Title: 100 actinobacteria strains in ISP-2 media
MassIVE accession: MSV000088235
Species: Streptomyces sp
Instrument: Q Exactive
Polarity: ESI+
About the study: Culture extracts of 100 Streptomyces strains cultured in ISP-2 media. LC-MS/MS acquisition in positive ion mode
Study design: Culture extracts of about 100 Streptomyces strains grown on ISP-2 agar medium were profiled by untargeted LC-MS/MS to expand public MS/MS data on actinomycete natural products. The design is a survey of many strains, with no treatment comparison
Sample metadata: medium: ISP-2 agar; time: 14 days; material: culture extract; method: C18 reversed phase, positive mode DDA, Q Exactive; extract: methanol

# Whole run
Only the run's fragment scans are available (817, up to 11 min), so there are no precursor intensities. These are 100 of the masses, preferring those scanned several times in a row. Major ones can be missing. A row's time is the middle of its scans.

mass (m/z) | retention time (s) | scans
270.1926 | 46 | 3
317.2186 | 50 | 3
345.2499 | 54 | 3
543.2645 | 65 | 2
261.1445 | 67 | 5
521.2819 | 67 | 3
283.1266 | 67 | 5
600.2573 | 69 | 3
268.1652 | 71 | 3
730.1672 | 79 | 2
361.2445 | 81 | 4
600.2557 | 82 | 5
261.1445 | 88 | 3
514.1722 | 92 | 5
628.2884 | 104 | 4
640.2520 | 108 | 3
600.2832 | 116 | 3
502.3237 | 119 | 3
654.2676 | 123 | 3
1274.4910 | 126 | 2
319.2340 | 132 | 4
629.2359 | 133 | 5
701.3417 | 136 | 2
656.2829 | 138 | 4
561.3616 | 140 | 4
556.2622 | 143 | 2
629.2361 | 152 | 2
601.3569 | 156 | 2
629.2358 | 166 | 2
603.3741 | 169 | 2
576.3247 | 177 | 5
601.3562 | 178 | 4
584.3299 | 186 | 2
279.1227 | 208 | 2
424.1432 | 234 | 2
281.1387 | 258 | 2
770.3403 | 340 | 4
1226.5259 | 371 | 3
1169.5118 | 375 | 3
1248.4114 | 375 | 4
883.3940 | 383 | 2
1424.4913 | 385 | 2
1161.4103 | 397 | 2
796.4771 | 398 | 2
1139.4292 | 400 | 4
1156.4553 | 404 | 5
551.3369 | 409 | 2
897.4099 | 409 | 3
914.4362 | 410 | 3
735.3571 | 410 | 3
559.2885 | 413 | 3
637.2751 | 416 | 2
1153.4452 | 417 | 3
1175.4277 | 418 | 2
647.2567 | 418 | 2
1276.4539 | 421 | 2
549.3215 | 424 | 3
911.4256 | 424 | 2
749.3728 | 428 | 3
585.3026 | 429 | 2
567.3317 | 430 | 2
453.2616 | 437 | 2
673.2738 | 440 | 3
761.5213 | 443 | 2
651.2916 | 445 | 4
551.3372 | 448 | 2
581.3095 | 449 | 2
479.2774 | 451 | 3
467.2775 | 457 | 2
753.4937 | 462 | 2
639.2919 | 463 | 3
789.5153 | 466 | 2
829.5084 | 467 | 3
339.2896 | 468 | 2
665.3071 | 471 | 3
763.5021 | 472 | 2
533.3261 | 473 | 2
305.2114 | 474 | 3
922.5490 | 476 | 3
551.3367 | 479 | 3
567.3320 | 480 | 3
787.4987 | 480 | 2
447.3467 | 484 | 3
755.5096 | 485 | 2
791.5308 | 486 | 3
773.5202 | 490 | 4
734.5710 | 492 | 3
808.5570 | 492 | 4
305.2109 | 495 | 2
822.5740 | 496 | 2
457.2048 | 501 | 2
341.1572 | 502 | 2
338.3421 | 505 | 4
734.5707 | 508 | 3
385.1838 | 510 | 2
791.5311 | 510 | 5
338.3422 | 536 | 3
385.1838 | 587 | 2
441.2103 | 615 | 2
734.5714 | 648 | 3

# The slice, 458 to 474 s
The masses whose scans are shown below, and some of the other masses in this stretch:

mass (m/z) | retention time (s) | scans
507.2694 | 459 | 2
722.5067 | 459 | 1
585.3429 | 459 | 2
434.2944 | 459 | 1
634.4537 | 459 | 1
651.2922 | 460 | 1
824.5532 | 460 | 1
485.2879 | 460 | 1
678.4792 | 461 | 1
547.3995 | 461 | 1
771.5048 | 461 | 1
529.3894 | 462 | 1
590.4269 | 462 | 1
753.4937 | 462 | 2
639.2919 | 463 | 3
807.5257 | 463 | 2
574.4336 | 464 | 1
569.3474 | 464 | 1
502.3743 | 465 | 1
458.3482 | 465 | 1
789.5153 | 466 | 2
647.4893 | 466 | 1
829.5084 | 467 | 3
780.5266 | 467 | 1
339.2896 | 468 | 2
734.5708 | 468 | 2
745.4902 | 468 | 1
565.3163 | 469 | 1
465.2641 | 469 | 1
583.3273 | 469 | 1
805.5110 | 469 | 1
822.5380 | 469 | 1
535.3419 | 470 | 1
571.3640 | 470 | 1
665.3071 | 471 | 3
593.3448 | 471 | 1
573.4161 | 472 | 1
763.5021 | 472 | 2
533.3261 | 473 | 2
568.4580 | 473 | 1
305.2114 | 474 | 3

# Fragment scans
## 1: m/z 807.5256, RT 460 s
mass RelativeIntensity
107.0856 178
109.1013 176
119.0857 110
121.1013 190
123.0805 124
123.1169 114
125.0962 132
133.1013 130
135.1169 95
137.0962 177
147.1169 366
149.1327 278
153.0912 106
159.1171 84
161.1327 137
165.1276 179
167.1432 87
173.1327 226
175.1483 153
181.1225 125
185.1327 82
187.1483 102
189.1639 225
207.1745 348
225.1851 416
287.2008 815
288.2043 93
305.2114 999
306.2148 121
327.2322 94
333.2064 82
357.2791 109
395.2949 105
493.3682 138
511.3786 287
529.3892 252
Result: Tentative composition C45H75O12+.
Peaks: 107.0856 = C8H11+; 109.1013 = C8H13+; 119.0857 = C9H11+; 121.1013 = C9H13+; 123.1169 = C9H15+; 125.0962 = C8H13O+; 133.1013 = C10H13+; 135.1169 = C10H15+; 137.0962 = C9H13O+; 147.1169 = C11H15+; 149.1327 = C11H17+; 153.0912 = C9H13O2+; 159.1171 = C12H15+; 161.1327 = C12H17+; 165.1276 = C11H17O+; 167.1432 = C11H19O+; 173.1327 = C13H17+; 175.1483 = C13H19+; 181.1225 = C11H17O2+; 185.1327 = C14H17+; 187.1483 = C14H19+; 189.1639 = C14H21+; 207.1745 = C14H23O+; 225.1851 = C14H25O2+; 287.2008 = C19H27O2+; 305.2114 = C19H29O3+; 327.2322 = C22H31O2+; 333.2064 = C20H29O4+; 357.2791 = C24H37O2+; 395.2949 = C27H39O2+; 493.3682 = C33H49O3+; 511.3786 = C33H51O4+; 529.3892 = C33H53O5+
Ranked candidates for C45H74O12 [M+H]+: 21-Hydroxy-oligomycin A, CCC1C=CC=CCC(C)C(O)C(C)(O)C(=O)C(C)C(O)C(C)C(=O)C(C)C(O)C(C)C=CC(=O)OC2C(C)C(CC1O)OC1(CCC(C)C(CC(C)O)O1)C2C: 0.15; something else: 0.85

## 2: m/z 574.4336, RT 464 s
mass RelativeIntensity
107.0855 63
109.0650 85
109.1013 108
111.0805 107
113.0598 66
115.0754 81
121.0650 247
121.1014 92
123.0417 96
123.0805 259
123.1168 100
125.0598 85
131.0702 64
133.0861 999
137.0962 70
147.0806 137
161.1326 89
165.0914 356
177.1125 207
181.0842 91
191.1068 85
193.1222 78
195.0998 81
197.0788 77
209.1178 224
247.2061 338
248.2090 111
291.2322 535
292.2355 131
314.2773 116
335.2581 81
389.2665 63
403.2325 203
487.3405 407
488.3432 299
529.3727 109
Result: Fragments with one fitting formula: 165.0914 C10H13O2+, 161.1326 C12H17+, 137.0962 C9H13O+, 133.0861 C6H13O3+, 131.0702 C6H11O3+, 125.0598 C7H9O2+, 123.1168 C9H15+, 121.1014 C9H13+, 121.0650 C8H9O+, 115.0754 C6H11O2+, 113.0598 C6H9O2+, 111.0805 C7H11O+, 109.1013 C8H13+, 109.0650 C7H9O+, 107.0855 C8H11+.

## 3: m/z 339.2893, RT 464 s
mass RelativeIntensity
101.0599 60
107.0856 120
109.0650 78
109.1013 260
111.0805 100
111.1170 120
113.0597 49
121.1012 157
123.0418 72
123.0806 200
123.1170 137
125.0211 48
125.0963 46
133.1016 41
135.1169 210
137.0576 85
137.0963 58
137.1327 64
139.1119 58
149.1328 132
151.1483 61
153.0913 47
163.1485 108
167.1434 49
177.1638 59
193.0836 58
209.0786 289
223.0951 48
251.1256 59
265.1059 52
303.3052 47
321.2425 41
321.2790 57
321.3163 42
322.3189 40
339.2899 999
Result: Ion formula C21H39O3+; adduct and structure open.
Peaks: 101.0599 = C5H9O2+; 107.0856 = C8H11+; 109.0650 = C7H9O+; 109.1013 = C8H13+; 111.0805 = C7H11O+; 111.1170 = C8H15+; 113.0597 = C6H9O2+; 121.1012 = C9H13+; 123.1170 = C9H15+; 125.0963 = C8H13O+; 133.1016 = C10H13+; 135.1169 = C10H15+; 137.0963 = C9H13O+; 137.1327 = C10H17+; 139.1119 = C9H15O+; 149.1328 = C11H17+ (C10H22O3 lost); 151.1483 = C11H19+ (C10H20O3 lost); 153.0913 = C9H13O2+ (C12H26O lost); 163.1485 = C12H19+ (C9H20O3 lost); 167.1434 = C11H19O+ (C10H20O2 lost); 177.1638 = C13H21+ (C8H18O3 lost); 321.2790 = C21H37O2+ (H2O lost); 339.2899 = precursor

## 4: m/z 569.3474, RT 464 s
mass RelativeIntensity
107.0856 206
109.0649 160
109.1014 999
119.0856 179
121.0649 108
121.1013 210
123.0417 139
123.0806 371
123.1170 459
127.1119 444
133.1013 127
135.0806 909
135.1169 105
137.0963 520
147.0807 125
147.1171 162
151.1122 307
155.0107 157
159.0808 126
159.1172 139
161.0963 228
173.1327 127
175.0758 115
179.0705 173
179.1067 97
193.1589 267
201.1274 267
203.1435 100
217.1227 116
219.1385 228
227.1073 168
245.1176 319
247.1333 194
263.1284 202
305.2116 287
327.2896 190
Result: Ion C34H49O7+, likely [M+H]+ of C34H48O7; structure open.
Peaks: 107.0856 = C8H11+; 109.0649 = C7H9O+; 109.1014 = C8H13+; 119.0856 = C9H11+; 121.0649 = C8H9O+; 121.1013 = C9H13+; 123.1170 = C9H15+; 127.1119 = C8H15O+; 133.1013 = C10H13+; 135.0806 = C9H11O+; 135.1169 = C10H15+; 137.0963 = C9H13O+; 147.0807 = C10H11O+; 147.1171 = C11H15+; 151.1122 = C10H15O+; 159.0808 = C11H11O+; 159.1172 = C12H15+; 161.0963 = C11H13O+; 173.1327 = C13H17+; 175.0758 = C11H11O2+; 179.0705 = C10H11O3+; 179.1067 = C11H15O2+; 193.1589 = C13H21O+; 201.1274 = C14H17O+; 203.1435 = C14H19O+; 217.1227 = C14H17O2+; 219.1385 = C14H19O2+; 227.1073 = C15H15O2+; 245.1176 = C15H17O3+; 247.1333 = C15H19O3+; 263.1284 = C15H19O4+; 305.2116 = C19H29O3+; 327.2896 = C20H39O3+

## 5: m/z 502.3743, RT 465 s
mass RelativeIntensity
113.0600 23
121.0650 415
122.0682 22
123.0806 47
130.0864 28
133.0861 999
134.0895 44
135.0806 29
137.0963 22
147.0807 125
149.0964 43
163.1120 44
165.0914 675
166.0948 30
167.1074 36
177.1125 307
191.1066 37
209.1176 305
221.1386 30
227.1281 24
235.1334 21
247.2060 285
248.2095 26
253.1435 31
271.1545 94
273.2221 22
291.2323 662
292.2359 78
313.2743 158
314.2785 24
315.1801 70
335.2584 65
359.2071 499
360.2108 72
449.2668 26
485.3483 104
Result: [M+NH4]+ of C27H48O7; a weak lead is CCCCCCCCCc1ccc(OCCOCCOCCOCCOCCOCCO)cc1 or something close to it.
Peaks: 121.0650 = C8H9O+; 147.0807 = C10H11O+; 149.0964 = C10H13O+; 163.1120 = C11H15O+; 165.0914 = C10H13O2+; 209.1176 = C12H17O3+; 247.2060 = C17H27O+; 271.1545 = C14H23O5+; 313.2743 = C19H37O3+ (C8H15NO4 lost); 315.1801 = C16H27O6+ (C11H25NO lost); 359.2071 = C18H31O7+ (C9H21N lost); 485.3483 = C27H49O7+ (NH3 lost)
Ranked candidates for C27H48O7 [M+NH4]+: CCCCCCCCCc1ccc(OCCOCCOCCOCCOCCOCCO)cc1: 0.37; CCCCCCC(C)(C)c1ccc(OCCOCCOCCOCCOCCOCCO)cc1: 0.29; CCC(C)CCC(CC)c1ccc(OCCOCCOCCOCCOCCOCCO)cc1: 0.04; something else: 0.30

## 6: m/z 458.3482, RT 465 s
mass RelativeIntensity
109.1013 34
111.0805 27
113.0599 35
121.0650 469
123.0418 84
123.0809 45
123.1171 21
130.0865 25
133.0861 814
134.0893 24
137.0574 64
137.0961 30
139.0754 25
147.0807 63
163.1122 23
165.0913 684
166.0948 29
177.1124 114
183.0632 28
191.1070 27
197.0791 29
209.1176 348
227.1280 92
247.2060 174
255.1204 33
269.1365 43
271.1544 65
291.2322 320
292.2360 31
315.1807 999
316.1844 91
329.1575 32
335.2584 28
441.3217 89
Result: Ion C25H48NO6+, likely [M+NH4]+ of C25H44O6; structure open. Likely class: Benzene and substituted derivatives.
Peaks: 121.0650 = C8H9O+; 147.0807 = C10H11O+; 165.0913 = C10H13O2+; 209.1176 = C12H17O3+; 227.1280 = C12H19O4+; 247.2060 = C17H27O+; 271.1544 = C14H23O5+ (C11H25NO lost); 315.1807 = C16H27O6+ (C9H21N lost); 441.3217 = C25H45O6+ (NH3 lost)
Ranked candidates for C25H44O6 [M+NH4]+: CCCCCCC(C)(C)c1ccc(OCCOCCOCCOCCOCCO)cc1: 0.43; CCCCCCCCCc1ccc(OCCOCCOCCOCCOCCO)cc1: 0.11; CCCCCC(C)(CC)c1ccc(OCCOCCOCCOCCOCCO)cc1: 0.04; CCC(C)CCC(CC)c1ccc(OCCOCCOCCOCCOCCO)cc1: 0.04; something else: 0.38

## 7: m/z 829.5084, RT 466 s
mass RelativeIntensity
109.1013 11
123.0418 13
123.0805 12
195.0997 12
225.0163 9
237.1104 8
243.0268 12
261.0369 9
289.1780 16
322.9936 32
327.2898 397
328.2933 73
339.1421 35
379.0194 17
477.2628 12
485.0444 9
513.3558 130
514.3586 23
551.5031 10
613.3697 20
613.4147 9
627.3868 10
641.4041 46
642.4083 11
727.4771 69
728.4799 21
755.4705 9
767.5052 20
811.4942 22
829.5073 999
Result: Likely 21-Hydroxy-oligomycin A, CCC1C=CC=CCC(C)C(O)C(C)(O)C(=O)C(C)C(O)C(C)C(=O)C(C)C(O)C(C)C=CC(=O)OC2C(C)C(CC1O)OC1(CCC(C)C(CC(C)O)O1)C2C or a close isomer (C45H74O12, [M+Na]+). This ion alone may not settle the call.
Peaks: 289.1780 = C16H26NaO3+; 327.2898 = C20H39O3+; 339.1421 = C15H24NaO7+; 513.3558 = C30H50NaO5+; 613.3697 = C34H54NaO8+; 767.5052 = C44H72NaO9+ (CH2O3 lost); 811.4942 = C45H72NaO11+ (H2O lost); 829.5073 = precursor

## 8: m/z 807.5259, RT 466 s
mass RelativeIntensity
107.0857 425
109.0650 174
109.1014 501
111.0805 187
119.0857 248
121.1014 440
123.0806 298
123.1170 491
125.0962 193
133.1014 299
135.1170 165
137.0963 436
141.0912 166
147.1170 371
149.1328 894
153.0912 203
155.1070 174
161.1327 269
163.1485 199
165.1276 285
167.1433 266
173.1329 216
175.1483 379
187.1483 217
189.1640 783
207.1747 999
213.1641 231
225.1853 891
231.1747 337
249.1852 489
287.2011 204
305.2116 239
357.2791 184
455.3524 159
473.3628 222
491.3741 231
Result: Elutes with scan 7, and together they fit one molecule, C45H74O12, as [M+Na]+ there and [M+H]+ here. Likely 21-Hydroxy-oligomycin A, CCC1C=CC=CCC(C)C(O)C(C)(O)C(=O)C(C)C(O)C(C)C(=O)C(C)C(O)C(C)C=CC(=O)OC2C(C)C(CC1O)OC1(CCC(C)C(CC(C)O)O1)C2C or a close isomer (C45H74O12, [M+H]+).
Peaks: 107.0857 = C8H11+; 109.0650 = C7H9O+; 109.1014 = C8H13+; 111.0805 = C7H11O+; 119.0857 = C9H11+; 121.1014 = C9H13+; 123.1170 = C9H15+; 125.0962 = C8H13O+; 133.1014 = C10H13+; 135.1170 = C10H15+; 137.0963 = C9H13O+; 141.0912 = C8H13O2+; 147.1170 = C11H15+; 149.1328 = C11H17+; 153.0912 = C9H13O2+; 155.1070 = C9H15O2+; 161.1327 = C12H17+; 163.1485 = C12H19+; 165.1276 = C11H17O+; 167.1433 = C11H19O+; 173.1329 = C13H17+; 175.1483 = C13H19+; 187.1483 = C14H19+; 189.1640 = C14H21+; 207.1747 = C14H23O+; 213.1641 = C16H21+; 225.1853 = C14H25O2+; 231.1747 = C16H23O+; 249.1852 = C16H25O2+; 287.2011 = C19H27O2+; 305.2116 = C19H29O3+; 357.2791 = C24H37O2+; 455.3524 = C30H47O3+; 473.3628 = C30H49O4+; 491.3741 = C30H51O5+

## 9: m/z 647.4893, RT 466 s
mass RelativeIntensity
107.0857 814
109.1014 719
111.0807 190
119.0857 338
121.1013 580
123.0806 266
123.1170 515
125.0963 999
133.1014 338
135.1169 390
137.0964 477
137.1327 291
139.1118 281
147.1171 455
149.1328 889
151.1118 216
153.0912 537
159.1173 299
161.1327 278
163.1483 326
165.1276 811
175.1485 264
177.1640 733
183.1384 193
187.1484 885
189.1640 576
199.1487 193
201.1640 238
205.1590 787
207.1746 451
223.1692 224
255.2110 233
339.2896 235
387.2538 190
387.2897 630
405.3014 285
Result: Candidate ion formulas, none certain: C39H67O7+, score 0.81. Top candidate: [M+H]+ of C39H66O7. Under C39H67O7+: peaks explained: 405.3014 C25H41O4+, 387.2897 C25H39O3+, 387.2538 C24H35O4+, 339.2896 C21H39O3+, 255.2110 C19H27+, 223.1692 C14H23O2+, 207.1746 C14H23O+, 205.1590 C14H21O+, 201.1640 C15H21+, 199.1487 C15H19+, 189.1640 C14H21+, 187.1484 C14H19+, 183.1384 C11H19O2+, 177.1640 C13H21+, 175.1485 C13H19+, 165.1276 C11H17O+, 163.1483 C12H19+, 161.1327 C12H17+, 159.1173 C12H15+, 153.0912 C9H13O2+, 151.1118 C10H15O+, 149.1328 C11H17+, 147.1171 C11H15+, 139.1118 C9H15O+, 137.1327 C10H17+, 137.0964 C9H13O+, 135.1169 C10H15+, 133.1014 C10H13+, 125.0963 C8H13O+, 123.1170 C9H15+, 121.1013 C9H13+, 119.0857 C9H11+, 111.0807 C7H11O+, 109.1014 C8H13+, 107.0857 C8H11+.

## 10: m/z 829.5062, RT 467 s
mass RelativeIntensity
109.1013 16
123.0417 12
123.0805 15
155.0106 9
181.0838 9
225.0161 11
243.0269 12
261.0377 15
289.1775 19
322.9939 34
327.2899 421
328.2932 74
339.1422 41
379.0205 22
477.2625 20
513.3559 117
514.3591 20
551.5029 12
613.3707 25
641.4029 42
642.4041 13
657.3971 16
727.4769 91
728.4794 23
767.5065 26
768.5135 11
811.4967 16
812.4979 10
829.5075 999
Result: Likely 21-Hydroxy-oligomycin A, CCC1C=CC=CCC(C)C(O)C(C)(O)C(=O)C(C)C(O)C(C)C(=O)C(C)C(O)C(C)C=CC(=O)OC2C(C)C(CC1O)OC1(CCC(C)C(CC(C)O)O1)C2C or a close isomer (C45H74O12, [M+Na]+). This ion alone may not settle the call.
Peaks: 289.1775 = C16H26NaO3+; 327.2899 = C20H39O3+; 339.1422 = C15H24NaO7+; 477.2625 = C28H38NaO5+; 613.3707 = C34H54NaO8+; 767.5065 = C44H72NaO9+ (CH2O3 lost); 829.5075 = precursor

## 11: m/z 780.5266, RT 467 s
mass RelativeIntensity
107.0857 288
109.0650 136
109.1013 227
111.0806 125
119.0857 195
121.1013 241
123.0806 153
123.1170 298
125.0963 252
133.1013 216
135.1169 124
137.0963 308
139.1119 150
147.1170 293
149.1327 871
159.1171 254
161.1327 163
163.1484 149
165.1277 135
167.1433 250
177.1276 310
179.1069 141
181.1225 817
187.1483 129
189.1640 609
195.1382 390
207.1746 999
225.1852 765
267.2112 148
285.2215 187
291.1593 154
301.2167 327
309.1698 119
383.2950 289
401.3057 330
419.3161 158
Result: [M+NH4]+ of C43H70O11; a weak lead is CC(O)CC1OC2(CCC1C)OC1CCCC=CC=CCC(C)C(O)C(C)(O)C(=O)C(C)C(O)C(C)C(=O)C(C)C(O)C(C)C=CC(=O)OC(C1C)C2C or something close to it.
Peaks: 107.0857 = C8H11+; 109.0650 = C7H9O+; 109.1013 = C8H13+; 111.0806 = C7H11O+; 119.0857 = C9H11+; 121.1013 = C9H13+; 123.1170 = C9H15+; 125.0963 = C8H13O+; 133.1013 = C10H13+; 135.1169 = C10H15+; 137.0963 = C9H13O+; 139.1119 = C9H15O+; 147.1170 = C11H15+; 149.1327 = C11H17+; 159.1171 = C12H15+; 161.1327 = C12H17+; 163.1484 = C12H19+; 165.1277 = C11H17O+; 167.1433 = C11H19O+; 177.1276 = C12H17O+; 179.1069 = C11H15O2+; 181.1225 = C11H17O2+; 187.1483 = C14H19+; 189.1640 = C14H21+; 195.1382 = C12H19O2+; 207.1746 = C14H23O+; 225.1852 = C14H25O2+; 267.2112 = C20H27+; 285.2215 = C20H29O+; 291.1593 = C17H23O4+; 301.2167 = C20H29O2+; 309.1698 = C17H25O5+; 383.2950 = C26H39O2+; 401.3057 = C26H41O3+; 419.3161 = C26H43O4+

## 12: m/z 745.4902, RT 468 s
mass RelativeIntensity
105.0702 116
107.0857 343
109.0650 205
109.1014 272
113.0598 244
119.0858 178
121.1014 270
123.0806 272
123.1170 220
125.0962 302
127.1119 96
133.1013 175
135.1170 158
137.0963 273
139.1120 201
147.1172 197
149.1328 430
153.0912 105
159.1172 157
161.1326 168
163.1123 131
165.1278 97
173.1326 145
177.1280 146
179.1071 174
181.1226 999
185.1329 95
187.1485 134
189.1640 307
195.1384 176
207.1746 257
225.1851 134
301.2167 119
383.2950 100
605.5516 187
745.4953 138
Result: Appears at about the same time as scan 11, and the two masses fit one molecule, C43H70O11, as [M+NH4]+ there and [M+H-H2O]+ here. The ion is then C43H69O10+.
Peaks: 105.0702 = C8H9+; 107.0857 = C8H11+; 109.0650 = C7H9O+; 109.1014 = C8H13+; 113.0598 = C6H9O2+; 119.0858 = C9H11+; 121.1014 = C9H13+; 123.1170 = C9H15+; 125.0962 = C8H13O+; 127.1119 = C8H15O+; 133.1013 = C10H13+; 135.1170 = C10H15+; 137.0963 = C9H13O+; 139.1120 = C9H15O+; 147.1172 = C11H15+; 149.1328 = C11H17+; 153.0912 = C9H13O2+; 159.1172 = C12H15+; 161.1326 = C12H17+; 163.1123 = C11H15O+; 165.1278 = C11H17O+; 173.1326 = C13H17+; 177.1280 = C12H17O+; 179.1071 = C11H15O2+; 181.1226 = C11H17O2+; 185.1329 = C14H17+; 187.1485 = C14H19+; 189.1640 = C14H21+; 195.1384 = C12H19O2+; 207.1746 = C14H23O+; 225.1851 = C14H25O2+; 301.2167 = C20H29O2+; 383.2950 = C26H39O2+; 745.4953 = precursor

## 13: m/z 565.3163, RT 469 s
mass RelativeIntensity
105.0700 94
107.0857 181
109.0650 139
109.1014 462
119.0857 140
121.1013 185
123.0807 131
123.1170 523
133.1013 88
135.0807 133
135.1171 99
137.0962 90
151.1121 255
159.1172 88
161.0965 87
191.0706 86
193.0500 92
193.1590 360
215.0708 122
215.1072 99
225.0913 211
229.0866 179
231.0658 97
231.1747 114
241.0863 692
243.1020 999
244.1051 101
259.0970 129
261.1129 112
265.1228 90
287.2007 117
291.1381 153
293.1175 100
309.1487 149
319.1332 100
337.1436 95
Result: Ion C34H45O7+, likely [M+H]+ of C34H44O7; structure open.
Peaks: 105.0700 = C8H9+; 107.0857 = C8H11+; 109.0650 = C7H9O+; 109.1014 = C8H13+; 119.0857 = C9H11+; 121.1013 = C9H13+; 123.1170 = C9H15+; 133.1013 = C10H13+; 135.0807 = C9H11O+; 135.1171 = C10H15+; 137.0962 = C9H13O+; 151.1121 = C10H15O+; 159.1172 = C12H15+; 161.0965 = C11H13O+; 191.0706 = C11H11O3+; 193.0500 = C10H9O4+; 193.1590 = C13H21O+; 215.0708 = C13H11O3+; 215.1072 = C14H15O2+; 225.0913 = C15H13O2+; 229.0866 = C14H13O3+; 231.0658 = C13H11O4+; 231.1747 = C16H23O+; 241.0863 = C15H13O3+; 243.1020 = C15H15O3+; 259.0970 = C15H15O4+; 261.1129 = C15H17O4+; 265.1228 = C18H17O2+; 287.2007 = C19H27O2+; 291.1381 = C20H19O2+; 293.1175 = C19H17O3+; 309.1487 = C20H21O3+; 319.1332 = C21H19O3+; 337.1436 = C21H21O4+

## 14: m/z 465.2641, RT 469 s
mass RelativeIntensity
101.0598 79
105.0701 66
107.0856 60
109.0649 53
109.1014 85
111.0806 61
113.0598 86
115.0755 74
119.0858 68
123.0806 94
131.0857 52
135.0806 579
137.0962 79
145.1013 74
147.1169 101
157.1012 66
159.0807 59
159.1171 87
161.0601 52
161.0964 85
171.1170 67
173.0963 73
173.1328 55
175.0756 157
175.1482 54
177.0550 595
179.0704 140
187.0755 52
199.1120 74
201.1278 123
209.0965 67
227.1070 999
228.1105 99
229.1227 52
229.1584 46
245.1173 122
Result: Candidate ion formulas, none certain: C29H37O5+, score 0.85. Under C29H37O5+: fragments: 245.1173 C15H17O3+, 229.1584 C16H21O+, 229.1227 C15H17O2+, 227.1070 C15H15O2+, 209.0965 C15H13O+, 201.1278 C14H17O+, 199.1120 C14H15O+, 187.0755 C12H11O2+, 179.0704 C10H11O3+, 177.0550 C10H9O3+, 175.1482 C13H19+, 175.0756 C11H11O2+, 173.1328 C13H17+, 173.0963 C12H13O+, 171.1170 C13H15+, 161.0964 C11H13O+, 161.0601 C10H9O2+, 159.1171 C12H15+, 159.0807 C11H11O+, 157.1012 C12H13+, 147.1169 C11H15+, 145.1013 C11H13+, 137.0962 C9H13O+, 135.0806 C9H11O+, 131.0857 C10H11+, 119.0858 C9H11+, 115.0755 C6H11O2+, 113.0598 C6H9O2+, 111.0806 C7H11O+, 109.1014 C8H13+, 109.0649 C7H9O+, 107.0856 C8H11+, 105.0701 C8H9+, 101.0598 C5H9O2+.

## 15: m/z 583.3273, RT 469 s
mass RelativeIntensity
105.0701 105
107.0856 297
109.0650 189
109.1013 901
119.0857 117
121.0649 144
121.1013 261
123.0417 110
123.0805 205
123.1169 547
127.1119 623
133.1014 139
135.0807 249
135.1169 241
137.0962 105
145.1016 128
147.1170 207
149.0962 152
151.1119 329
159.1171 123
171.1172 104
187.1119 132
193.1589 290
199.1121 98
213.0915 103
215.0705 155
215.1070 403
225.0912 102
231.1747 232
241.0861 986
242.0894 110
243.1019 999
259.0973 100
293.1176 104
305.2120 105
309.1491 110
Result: Tentative composition C34H47O8+.
Peaks: 105.0701 = C8H9+; 107.0856 = C8H11+; 109.0650 = C7H9O+; 109.1013 = C8H13+; 119.0857 = C9H11+; 121.0649 = C8H9O+; 121.1013 = C9H13+; 123.1169 = C9H15+; 127.1119 = C8H15O+; 133.1014 = C10H13+; 135.0807 = C9H11O+; 135.1169 = C10H15+; 137.0962 = C9H13O+; 145.1016 = C11H13+; 147.1170 = C11H15+; 149.0962 = C10H13O+; 151.1119 = C10H15O+; 159.1171 = C12H15+; 171.1172 = C13H15+; 187.1119 = C13H15O+; 193.1589 = C13H21O+; 199.1121 = C14H15O+; 213.0915 = C14H13O2+; 215.0705 = C13H11O3+; 215.1070 = C14H15O2+; 225.0912 = C15H13O2+; 231.1747 = C16H23O+; 241.0861 = C15H13O3+; 243.1019 = C15H15O3+; 259.0973 = C15H15O4+; 293.1176 = C19H17O3+; 305.2120 = C19H29O3+; 309.1491 = C20H21O3+

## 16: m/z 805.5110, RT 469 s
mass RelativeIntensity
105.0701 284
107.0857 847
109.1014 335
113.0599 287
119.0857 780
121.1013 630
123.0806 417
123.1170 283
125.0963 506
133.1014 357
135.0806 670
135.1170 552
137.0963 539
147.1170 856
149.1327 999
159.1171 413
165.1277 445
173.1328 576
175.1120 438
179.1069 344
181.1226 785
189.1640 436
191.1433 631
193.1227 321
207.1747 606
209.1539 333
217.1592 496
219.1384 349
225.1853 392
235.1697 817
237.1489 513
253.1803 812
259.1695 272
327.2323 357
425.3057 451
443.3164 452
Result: [M+H]+ of C45H72O12; a weak lead is Oligomycin B, CCC1C=CC=CCC(C)C(O)C(C)(O)C(=O)C(C)C(O)C(C)C(=O)C(C)C(O)C(C)C=CC(=O)OC2C(C)C(CC1)OC1(OC(CC(C)O)C(C)CC1=O)C2C or something close to it. Likely class: Macrolides and analogues.
Peaks: 105.0701 = C8H9+; 107.0857 = C8H11+; 109.1014 = C8H13+; 113.0599 = C6H9O2+; 119.0857 = C9H11+; 121.1013 = C9H13+; 123.1170 = C9H15+; 125.0963 = C8H13O+; 133.1014 = C10H13+; 135.0806 = C9H11O+; 135.1170 = C10H15+; 137.0963 = C9H13O+; 147.1170 = C11H15+; 149.1327 = C11H17+; 159.1171 = C12H15+; 165.1277 = C11H17O+; 173.1328 = C13H17+; 175.1120 = C12H15O+; 179.1069 = C11H15O2+; 181.1226 = C11H17O2+; 189.1640 = C14H21+; 191.1433 = C13H19O+; 193.1227 = C12H17O2+; 207.1747 = C14H23O+; 209.1539 = C13H21O2+; 217.1592 = C15H21O+; 219.1384 = C14H19O2+; 225.1853 = C14H25O2+; 235.1697 = C15H23O2+; 237.1489 = C14H21O3+; 253.1803 = C15H25O3+; 259.1695 = C17H23O2+; 327.2323 = C22H31O2+; 425.3057 = C28H41O3+; 443.3164 = C28H43O4+

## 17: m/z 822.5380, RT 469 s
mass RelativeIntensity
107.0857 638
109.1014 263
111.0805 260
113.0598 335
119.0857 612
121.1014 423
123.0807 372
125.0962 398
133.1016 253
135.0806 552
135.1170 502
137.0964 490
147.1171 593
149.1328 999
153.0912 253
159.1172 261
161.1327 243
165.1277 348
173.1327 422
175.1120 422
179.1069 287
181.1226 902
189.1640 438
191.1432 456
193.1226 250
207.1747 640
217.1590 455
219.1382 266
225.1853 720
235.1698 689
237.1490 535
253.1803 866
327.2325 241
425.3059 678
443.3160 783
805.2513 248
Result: Comes out with scan 16, and the two masses fit one molecule, C45H72O12, as [M+H]+ there and [M+NH4]+ here. The ion is then C45H76NO12+.
Peaks: 107.0857 = C8H11+; 109.1014 = C8H13+; 111.0805 = C7H11O+; 113.0598 = C6H9O2+; 119.0857 = C9H11+; 121.1014 = C9H13+; 125.0962 = C8H13O+; 133.1016 = C10H13+; 135.0806 = C9H11O+; 135.1170 = C10H15+; 137.0964 = C9H13O+; 147.1171 = C11H15+; 149.1328 = C11H17+; 153.0912 = C9H13O2+; 159.1172 = C12H15+; 161.1327 = C12H17+; 165.1277 = C11H17O+; 173.1327 = C13H17+; 175.1120 = C12H15O+; 179.1069 = C11H15O2+; 181.1226 = C11H17O2+; 189.1640 = C14H21+; 191.1432 = C13H19O+; 193.1226 = C12H17O2+; 207.1747 = C14H23O+; 217.1590 = C15H21O+; 219.1382 = C14H19O2+; 225.1853 = C14H25O2+; 235.1698 = C15H23O2+; 237.1490 = C14H21O3+; 253.1803 = C15H25O3+; 327.2325 = C22H31O2+; 425.3059 = C28H41O3+; 443.3160 = C28H43O4+
Ranked candidates for C45H72O12 [M+NH4]+: 41-Demethylhomooligomycin B, CCC1C2OC(=O)C=CC(C)C(O)C(C)C(=O)C(C)C(O)C(C)C(=O)C(C)(O)C(O)C(C)CC=CC=CC(C)CCC(OC13OC(CC(C)O)C(C)CC3=O)C2C: 0.29; Oligomycin B, CCC1C=CC=CCC(C)C(O)C(C)(O)C(=O)C(C)C(O)C(C)C(=O)C(C)C(O)C(C)C=CC(=O)OC2C(C)C(CC1)OC1(OC(CC(C)O)C(C)CC1=O)C2C: 0.20; something else: 0.51

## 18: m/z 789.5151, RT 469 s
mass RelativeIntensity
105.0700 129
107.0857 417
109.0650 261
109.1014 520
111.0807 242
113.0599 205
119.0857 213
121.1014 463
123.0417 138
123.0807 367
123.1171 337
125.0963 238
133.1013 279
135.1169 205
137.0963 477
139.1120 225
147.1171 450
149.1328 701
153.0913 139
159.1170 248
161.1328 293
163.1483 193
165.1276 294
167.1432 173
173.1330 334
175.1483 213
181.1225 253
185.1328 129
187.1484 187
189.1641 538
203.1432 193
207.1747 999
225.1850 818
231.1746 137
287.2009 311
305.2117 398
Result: Ion C45H73O11+, likely [M+H]+ of C45H72O11; structure open.
Peaks: 105.0700 = C8H9+; 107.0857 = C8H11+; 109.0650 = C7H9O+; 109.1014 = C8H13+; 111.0807 = C7H11O+; 113.0599 = C6H9O2+; 119.0857 = C9H11+; 121.1014 = C9H13+; 123.1171 = C9H15+; 125.0963 = C8H13O+; 133.1013 = C10H13+; 135.1169 = C10H15+; 137.0963 = C9H13O+; 139.1120 = C9H15O+; 147.1171 = C11H15+; 149.1328 = C11H17+; 153.0913 = C9H13O2+; 159.1170 = C12H15+; 161.1328 = C12H17+; 163.1483 = C12H19+; 165.1276 = C11H17O+; 167.1432 = C11H19O+; 173.1330 = C13H17+; 175.1483 = C13H19+; 181.1225 = C11H17O2+; 185.1328 = C14H17+; 187.1484 = C14H19+; 189.1641 = C14H21+; 203.1432 = C14H19O+; 207.1747 = C14H23O+; 225.1850 = C14H25O2+; 231.1746 = C16H23O+; 287.2009 = C19H27O2+; 305.2117 = C19H29O3+

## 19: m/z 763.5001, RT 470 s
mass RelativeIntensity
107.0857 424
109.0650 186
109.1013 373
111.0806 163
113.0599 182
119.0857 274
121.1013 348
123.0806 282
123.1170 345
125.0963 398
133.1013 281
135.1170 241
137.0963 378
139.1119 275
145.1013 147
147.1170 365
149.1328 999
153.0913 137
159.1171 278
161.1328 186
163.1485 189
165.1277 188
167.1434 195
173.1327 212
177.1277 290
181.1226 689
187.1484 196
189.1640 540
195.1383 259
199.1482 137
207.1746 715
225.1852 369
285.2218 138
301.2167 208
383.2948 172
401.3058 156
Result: Appears at about the same time as scan 11, and the two masses fit one molecule, C43H70O11, as [M+NH4]+ there and [M+H]+ here. [M+H]+ of C43H70O11; a weak lead is CC(O)CC1OC2(CCC1C)OC1CCCC=CC=CCC(C)C(O)C(C)(O)C(=O)C(C)C(O)C(C)C(=O)C(C)C(O)C(C)C=CC(=O)OC(C1C)C2C or something close to it.
Peaks: 107.0857 = C8H11+; 109.0650 = C7H9O+; 109.1013 = C8H13+; 111.0806 = C7H11O+; 113.0599 = C6H9O2+; 119.0857 = C9H11+; 121.1013 = C9H13+; 123.1170 = C9H15+; 125.0963 = C8H13O+; 133.1013 = C10H13+; 135.1170 = C10H15+; 137.0963 = C9H13O+; 139.1119 = C9H15O+; 145.1013 = C11H13+; 147.1170 = C11H15+; 149.1328 = C11H17+; 153.0913 = C9H13O2+; 159.1171 = C12H15+; 161.1328 = C12H17+; 163.1485 = C12H19+; 165.1277 = C11H17O+; 167.1434 = C11H19O+; 173.1327 = C13H17+; 177.1277 = C12H17O+; 181.1226 = C11H17O2+; 187.1484 = C14H19+; 189.1640 = C14H21+; 195.1383 = C12H19O2+; 199.1482 = C15H19+; 207.1746 = C14H23O+; 225.1852 = C14H25O2+; 285.2218 = C20H29O+; 301.2167 = C20H29O2+; 383.2948 = C26H39O2+; 401.3058 = C26H41O3+

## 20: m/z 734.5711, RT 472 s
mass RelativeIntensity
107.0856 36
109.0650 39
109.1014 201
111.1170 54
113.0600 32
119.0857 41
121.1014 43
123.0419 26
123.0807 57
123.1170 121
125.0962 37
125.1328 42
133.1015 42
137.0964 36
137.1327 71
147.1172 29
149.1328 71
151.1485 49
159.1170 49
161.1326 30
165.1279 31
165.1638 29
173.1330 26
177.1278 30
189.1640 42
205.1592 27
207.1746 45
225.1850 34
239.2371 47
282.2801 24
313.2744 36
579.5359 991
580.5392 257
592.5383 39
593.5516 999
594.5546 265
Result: Level 3: PE 35:0 | C40H80NO8P | [M+H]+.
Peaks: 109.1014 = C8H13+; 111.1170 = C8H15+; 119.0857 = C9H11+; 121.1014 = C9H13+; 123.1170 = C9H15+; 125.1328 = C9H17+; 133.1015 = C10H13+; 137.1327 = C10H17+; 149.1328 = C11H17+; 151.1485 = C11H19+; 159.1170 = C12H15+; 189.1640 = C14H21+; 207.1746 = C14H23O+; 239.2371 = C16H31O+; 579.5359 = C37H71O4+ (C3H10NO4P lost); 593.5516 = C38H73O4+ (C2H8NO4P lost)

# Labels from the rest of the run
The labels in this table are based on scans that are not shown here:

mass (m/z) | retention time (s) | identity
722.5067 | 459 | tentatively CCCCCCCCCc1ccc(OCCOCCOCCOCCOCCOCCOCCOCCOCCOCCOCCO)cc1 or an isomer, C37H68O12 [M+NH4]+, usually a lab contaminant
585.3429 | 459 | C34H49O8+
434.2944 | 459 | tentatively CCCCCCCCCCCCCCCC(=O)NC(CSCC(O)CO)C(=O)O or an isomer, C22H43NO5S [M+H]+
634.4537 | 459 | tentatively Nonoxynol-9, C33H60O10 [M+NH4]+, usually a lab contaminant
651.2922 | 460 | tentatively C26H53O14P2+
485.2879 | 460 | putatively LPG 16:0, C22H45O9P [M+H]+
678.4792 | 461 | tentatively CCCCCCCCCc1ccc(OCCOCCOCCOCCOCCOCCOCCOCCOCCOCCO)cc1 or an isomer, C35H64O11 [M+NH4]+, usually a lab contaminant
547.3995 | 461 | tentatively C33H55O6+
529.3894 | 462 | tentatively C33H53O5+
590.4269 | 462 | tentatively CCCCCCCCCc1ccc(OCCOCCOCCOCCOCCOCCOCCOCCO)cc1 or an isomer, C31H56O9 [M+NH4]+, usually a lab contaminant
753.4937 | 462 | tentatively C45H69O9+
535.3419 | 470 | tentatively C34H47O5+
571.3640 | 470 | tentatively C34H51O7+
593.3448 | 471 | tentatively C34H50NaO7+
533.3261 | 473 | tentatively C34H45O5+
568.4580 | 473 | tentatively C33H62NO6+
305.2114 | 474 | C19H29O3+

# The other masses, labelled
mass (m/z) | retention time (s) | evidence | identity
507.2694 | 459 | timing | probably [M+Na]+ of the molecule that gives 485.2879 (putatively LPG 16:0)
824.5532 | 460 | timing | probably [M+NH4]+ of the molecule that gives 807.5257 (likely 21-Hydroxy-oligomycin A or an isomer)
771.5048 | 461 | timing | probably [M+H-2H2O]+ of the molecule that gives 807.5257 (likely 21-Hydroxy-oligomycin A or an isomer)
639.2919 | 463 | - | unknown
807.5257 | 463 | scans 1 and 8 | likely 21-Hydroxy-oligomycin A or an isomer, C45H74O12 [M+H]+
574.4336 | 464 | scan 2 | unknown
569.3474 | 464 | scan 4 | probably C34H48O7 [M+H]+
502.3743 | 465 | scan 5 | tentatively CCCCCCCCCc1ccc(OCCOCCOCCOCCOCCOCCO)cc1 or an isomer, C27H48O7 [M+NH4]+, usually a lab contaminant
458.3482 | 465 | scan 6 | probably C25H44O6 [M+NH4]+
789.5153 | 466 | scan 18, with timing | probably [M+H-H2O]+ of the molecule that gives 807.5257 (likely 21-Hydroxy-oligomycin A or an isomer)
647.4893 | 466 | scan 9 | unknown
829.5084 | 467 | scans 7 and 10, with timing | probably [M+Na]+ of the molecule that gives 807.5257 (likely 21-Hydroxy-oligomycin A or an isomer)
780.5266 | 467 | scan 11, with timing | probably [M+NH4]+ of the molecule that gives 763.5021 (C43H70O11)
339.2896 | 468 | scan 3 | C21H39O3+
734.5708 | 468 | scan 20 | PE 35:0, C40H80NO8P [M+H]+
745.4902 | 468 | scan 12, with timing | probably [M+H-H2O]+ of the molecule that gives 763.5021 (C43H70O11)
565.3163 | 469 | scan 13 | probably C34H44O7 [M+H]+
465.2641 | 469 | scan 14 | unknown
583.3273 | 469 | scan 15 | tentatively C34H47O8+
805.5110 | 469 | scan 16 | tentatively Oligomycin B or an isomer, C45H72O12 [M+H]+
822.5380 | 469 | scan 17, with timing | probably [M+NH4]+ of the molecule that gives 805.5110 (tentatively Oligomycin B or an isomer)
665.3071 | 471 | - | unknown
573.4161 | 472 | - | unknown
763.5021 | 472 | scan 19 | tentatively CC(O)CC1OC2(CCC1C)OC1CCCC=CC=CCC(C)C(O)C(C)(O)C(=O)C(C)C(O)C(C)C(=O)C(C)C(O)C(C)C=CC(=O)OC(C1C)C2C or an isomer, C43H70O11 [M+H]+

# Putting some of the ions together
- At 460 s, 2 masses probably come from one molecule, putatively LPG 16:0 (C22H45O9P): 485.2879 [M+H]+ and 507.2694 [M+Na]+.
- At 463 s, 5 masses probably come from one molecule, likely 21-Hydroxy-oligomycin A or an isomer (C45H74O12): 807.5257 [M+H]+, 829.5084 [M+Na]+, 824.5532 [M+NH4]+, 789.5153 [M+H-H2O]+ and 771.5048 [M+H-2H2O]+.
- At 469 s, 2 masses probably come from one molecule, tentatively Oligomycin B or an isomer (C45H72O12): 805.5110 [M+H]+ and 822.5380 [M+NH4]+.
- At 472 s, 3 masses probably come from one molecule, tentatively CC(O)CC1OC2(CCC1C)OC1CCCC=CC=CCC(C)C(O)C(C)(O)C(=O)C(C)C(O)C(C)C(=O)C(C)C(O)C(C)C=CC(=O)OC(C1C)C2C or an isomer (C43H70O11): 763.5021 [M+H]+, 780.5266 [M+NH4]+ and 745.4902 [M+H-H2O]+.